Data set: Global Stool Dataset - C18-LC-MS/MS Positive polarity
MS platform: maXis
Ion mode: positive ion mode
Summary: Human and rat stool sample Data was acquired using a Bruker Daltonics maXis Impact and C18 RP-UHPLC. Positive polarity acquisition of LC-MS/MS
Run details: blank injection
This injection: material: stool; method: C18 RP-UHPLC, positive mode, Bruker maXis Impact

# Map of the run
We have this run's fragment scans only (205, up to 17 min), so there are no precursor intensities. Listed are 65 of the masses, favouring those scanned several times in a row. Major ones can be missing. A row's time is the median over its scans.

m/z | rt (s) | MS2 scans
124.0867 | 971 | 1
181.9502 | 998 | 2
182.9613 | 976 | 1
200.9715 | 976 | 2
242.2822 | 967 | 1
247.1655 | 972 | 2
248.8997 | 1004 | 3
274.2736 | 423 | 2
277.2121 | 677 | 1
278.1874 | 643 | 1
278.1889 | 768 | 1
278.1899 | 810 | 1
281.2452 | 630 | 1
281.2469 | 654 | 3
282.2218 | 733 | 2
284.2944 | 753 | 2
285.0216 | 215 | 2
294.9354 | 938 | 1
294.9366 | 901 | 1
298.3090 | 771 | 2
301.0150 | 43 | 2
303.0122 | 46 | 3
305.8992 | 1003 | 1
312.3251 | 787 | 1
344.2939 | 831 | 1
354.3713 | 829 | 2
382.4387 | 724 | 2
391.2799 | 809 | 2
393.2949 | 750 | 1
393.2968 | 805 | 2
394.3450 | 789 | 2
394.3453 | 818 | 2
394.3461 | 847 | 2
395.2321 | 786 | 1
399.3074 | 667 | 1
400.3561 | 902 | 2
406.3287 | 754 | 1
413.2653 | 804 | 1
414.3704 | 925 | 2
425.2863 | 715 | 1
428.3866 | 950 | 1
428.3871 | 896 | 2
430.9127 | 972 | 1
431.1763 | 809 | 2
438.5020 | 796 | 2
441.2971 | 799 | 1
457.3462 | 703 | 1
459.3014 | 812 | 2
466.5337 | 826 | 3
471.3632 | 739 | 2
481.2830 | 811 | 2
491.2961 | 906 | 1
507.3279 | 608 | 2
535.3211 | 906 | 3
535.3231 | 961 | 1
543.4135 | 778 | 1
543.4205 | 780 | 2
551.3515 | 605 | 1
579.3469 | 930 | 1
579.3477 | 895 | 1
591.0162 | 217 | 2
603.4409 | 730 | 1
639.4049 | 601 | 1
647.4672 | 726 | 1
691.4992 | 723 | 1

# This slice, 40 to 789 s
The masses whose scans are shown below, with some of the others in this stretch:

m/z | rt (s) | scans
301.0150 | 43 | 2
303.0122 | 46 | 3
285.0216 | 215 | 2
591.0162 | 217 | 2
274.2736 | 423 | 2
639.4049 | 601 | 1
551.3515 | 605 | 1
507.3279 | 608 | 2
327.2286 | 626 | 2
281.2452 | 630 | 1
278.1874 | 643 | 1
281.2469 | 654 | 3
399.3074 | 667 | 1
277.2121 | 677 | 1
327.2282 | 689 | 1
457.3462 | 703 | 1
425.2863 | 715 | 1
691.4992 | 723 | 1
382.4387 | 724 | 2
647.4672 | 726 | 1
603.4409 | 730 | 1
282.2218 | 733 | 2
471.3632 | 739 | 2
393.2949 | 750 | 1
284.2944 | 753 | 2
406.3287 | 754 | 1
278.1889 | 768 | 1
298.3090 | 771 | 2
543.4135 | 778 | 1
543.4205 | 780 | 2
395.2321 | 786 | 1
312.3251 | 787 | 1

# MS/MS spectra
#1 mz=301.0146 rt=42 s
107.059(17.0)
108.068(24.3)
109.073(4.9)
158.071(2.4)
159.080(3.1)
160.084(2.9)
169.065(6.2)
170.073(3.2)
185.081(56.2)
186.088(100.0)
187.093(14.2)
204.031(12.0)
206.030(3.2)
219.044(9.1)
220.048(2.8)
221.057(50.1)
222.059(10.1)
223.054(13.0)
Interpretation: Precursor loses SO3 to 221.057. Candidate ion formulas, none certain: C10H10ClN4O3S+ 0.12. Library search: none.

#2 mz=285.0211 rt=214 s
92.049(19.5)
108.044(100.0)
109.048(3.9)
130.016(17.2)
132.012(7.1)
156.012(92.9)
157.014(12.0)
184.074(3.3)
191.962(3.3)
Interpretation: Likely Sulfachloropyridazine, Nc1ccc(S(=O)(=O)Nc2ccc(Cl)nn2)cc1 (C10H9ClN4O2S, [M+H]+). Likely class: Benzene and substituted derivatives.
Candidates for C10H9ClN4O2S [M+H]+, with the chance of each: Sulfachloropyridazine, Nc1ccc(S(=O)(=O)Nc2ccc(Cl)nn2)cc1 (90%) | Sulfaclozine, Nc1ccc(S(=O)(=O)Nc2cncc(Cl)n2)cc1 (4%) | none of these (6%)
Assigned peaks: 156.012 = C6H6NO2S+ (piece *S(=O)(=O)c1ccc(N)cc1) | 132.012 = C4H6NO2S+ | 130.016 = C4H5ClN3+ (piece *Nc1ccc(Cl)nn1) | 108.044 = C6H6NO+ | 92.049 = C6H6N+ (piece *c1ccc(N)cc1)

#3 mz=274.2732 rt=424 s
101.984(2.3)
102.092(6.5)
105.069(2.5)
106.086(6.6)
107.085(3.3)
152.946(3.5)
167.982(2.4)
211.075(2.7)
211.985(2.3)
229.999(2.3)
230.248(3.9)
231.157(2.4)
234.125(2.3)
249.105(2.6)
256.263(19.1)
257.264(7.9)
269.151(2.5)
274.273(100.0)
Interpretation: The ion is C16H36NO2+.

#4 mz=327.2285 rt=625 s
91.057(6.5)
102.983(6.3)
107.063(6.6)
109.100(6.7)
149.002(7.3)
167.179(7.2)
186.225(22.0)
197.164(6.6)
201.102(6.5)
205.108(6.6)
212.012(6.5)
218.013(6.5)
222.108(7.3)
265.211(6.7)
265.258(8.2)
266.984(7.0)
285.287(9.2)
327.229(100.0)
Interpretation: Ion formula probably C20H32NaO2+. A better scan would help confirm this.

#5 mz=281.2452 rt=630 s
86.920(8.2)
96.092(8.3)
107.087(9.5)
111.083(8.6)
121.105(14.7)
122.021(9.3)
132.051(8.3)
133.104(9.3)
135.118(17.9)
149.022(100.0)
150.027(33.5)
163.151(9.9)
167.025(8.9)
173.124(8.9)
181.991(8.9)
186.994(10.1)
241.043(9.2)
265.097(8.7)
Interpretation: Ion formula probably C18H33O2+. A better scan would help confirm this. Much of the strong signal is not assigned to this ion.

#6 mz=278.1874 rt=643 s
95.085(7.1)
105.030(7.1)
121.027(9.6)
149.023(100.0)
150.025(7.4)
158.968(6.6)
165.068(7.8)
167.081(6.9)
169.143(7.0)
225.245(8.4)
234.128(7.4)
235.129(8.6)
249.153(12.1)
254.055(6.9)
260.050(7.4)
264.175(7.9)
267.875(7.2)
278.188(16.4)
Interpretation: Ion formula probably C20H24N+. A better scan would help confirm this. Much of the strong signal is not assigned to this ion.

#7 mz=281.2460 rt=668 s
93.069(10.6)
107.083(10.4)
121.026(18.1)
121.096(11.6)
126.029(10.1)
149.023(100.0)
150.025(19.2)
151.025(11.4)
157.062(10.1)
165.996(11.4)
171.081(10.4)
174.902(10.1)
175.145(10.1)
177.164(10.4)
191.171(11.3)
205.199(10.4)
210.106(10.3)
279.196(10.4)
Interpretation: Ion formula probably C18H33O2+. A better scan would help confirm this. Much of the strong signal is not assigned to this ion.

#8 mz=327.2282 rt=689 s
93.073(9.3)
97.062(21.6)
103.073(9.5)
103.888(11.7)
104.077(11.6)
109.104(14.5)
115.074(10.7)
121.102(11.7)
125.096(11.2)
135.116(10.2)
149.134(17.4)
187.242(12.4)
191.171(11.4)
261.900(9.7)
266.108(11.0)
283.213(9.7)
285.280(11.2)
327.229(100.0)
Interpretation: Ion formula probably C20H32NaO2+. A better scan would help confirm this.

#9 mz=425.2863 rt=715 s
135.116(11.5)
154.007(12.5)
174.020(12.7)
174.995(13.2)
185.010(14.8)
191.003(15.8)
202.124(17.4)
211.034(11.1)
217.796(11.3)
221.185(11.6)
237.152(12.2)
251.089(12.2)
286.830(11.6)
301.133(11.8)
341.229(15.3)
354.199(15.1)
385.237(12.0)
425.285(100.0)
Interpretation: Ion formula probably C22H42NaO6+. Another ion of the same compound would help confirm this. Much of the strong signal is not assigned to this ion.

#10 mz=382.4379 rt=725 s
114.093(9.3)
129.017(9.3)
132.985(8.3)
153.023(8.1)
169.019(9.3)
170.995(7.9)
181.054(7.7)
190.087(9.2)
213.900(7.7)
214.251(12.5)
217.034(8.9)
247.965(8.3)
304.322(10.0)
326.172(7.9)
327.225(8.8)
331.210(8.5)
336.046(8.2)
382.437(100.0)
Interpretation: Ion formula probably C26H56N+. A better scan would help confirm this.

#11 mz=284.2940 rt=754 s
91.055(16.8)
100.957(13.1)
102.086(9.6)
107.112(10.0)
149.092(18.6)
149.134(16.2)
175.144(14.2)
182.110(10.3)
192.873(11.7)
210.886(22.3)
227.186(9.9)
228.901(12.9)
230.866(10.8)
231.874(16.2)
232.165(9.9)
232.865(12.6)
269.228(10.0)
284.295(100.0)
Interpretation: Ion formula probably C18H38NO+. Much of the strong signal is not assigned to this ion.

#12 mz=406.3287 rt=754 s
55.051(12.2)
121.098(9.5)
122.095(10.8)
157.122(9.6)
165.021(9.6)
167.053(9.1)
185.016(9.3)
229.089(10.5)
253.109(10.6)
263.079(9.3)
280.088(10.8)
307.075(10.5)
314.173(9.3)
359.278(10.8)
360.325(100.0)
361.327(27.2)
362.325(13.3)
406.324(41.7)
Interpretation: Ion formula probably C25H44NO3+. A better scan would help confirm this.
Assigned peaks: 360.325 = C24H42NO+ (CH2O2 lost) | 157.122 = C9H17O2+ | 122.095 = C8H12N+

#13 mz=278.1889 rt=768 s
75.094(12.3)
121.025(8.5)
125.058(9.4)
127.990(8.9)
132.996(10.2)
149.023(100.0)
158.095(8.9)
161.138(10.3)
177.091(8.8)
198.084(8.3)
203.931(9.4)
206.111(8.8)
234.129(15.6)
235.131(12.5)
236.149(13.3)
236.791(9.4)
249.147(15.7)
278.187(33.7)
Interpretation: Ion formula probably C20H24N+. A better scan would help confirm this. Much of the strong signal is not assigned to this ion.

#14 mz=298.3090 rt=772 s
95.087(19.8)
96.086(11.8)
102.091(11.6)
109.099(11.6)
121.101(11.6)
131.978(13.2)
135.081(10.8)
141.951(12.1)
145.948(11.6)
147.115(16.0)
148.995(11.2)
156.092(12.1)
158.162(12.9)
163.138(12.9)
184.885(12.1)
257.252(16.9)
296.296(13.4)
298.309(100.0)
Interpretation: Ion formula probably C19H40NO+. A better scan would help confirm this. Much of the strong signal is not assigned to this ion.

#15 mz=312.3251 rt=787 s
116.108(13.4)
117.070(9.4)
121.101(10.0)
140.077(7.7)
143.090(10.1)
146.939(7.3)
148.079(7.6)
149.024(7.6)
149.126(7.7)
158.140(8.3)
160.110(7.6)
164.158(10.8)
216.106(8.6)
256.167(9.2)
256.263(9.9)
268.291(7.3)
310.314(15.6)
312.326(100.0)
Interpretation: Ion formula probably C20H42NO+. A better scan would help confirm this.

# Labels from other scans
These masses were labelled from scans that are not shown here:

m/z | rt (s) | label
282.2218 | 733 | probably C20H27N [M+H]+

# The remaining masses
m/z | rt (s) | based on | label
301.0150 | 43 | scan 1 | unlabelled
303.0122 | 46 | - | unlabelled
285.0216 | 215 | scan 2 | likely Sulfachloropyridazine, C10H9ClN4O2S [M+H]+, often an added standard
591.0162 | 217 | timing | probably [2M+Na]+ of the molecule that gives 285.0216 (likely Sulfachloropyridazine), often an added standard
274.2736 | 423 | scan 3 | probably C16H36NO2+
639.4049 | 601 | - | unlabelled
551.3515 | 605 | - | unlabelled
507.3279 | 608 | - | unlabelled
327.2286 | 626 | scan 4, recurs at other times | tentatively C20H32NaO2+ (perhaps background, or a peak's tail)
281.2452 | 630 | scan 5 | tentatively C18H33O2+ (the spectrum may be mixed)
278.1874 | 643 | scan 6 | tentatively C20H24N+ (the spectrum may be mixed)
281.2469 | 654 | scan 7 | tentatively C18H33O2+ (the spectrum may be mixed)
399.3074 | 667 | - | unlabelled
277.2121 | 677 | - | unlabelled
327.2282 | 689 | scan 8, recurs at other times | tentatively C20H32NaO2+ (perhaps background, or a peak's tail)
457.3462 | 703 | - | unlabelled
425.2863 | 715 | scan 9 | tentatively C22H42NaO6+ (the spectrum may be mixed)
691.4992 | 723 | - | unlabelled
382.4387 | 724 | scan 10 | tentatively C26H56N+
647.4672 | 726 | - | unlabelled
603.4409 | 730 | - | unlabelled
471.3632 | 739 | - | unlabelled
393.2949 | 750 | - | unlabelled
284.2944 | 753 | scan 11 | tentatively C18H38NO+ (the spectrum may be mixed)
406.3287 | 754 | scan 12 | tentatively C25H44NO3+
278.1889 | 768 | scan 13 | tentatively C20H24N+ (the spectrum may be mixed)
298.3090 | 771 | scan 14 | tentatively C19H40NO+ (the spectrum may be mixed)
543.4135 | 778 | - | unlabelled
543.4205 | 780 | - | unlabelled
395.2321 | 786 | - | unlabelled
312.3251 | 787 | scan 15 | tentatively C20H42NO+

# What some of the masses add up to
- At 215 s, 2 masses probably come from one molecule, likely Sulfachloropyridazine (C10H9ClN4O2S), often an added standard: 285.0216 [M+H]+ and 591.0162 [2M+Na]+.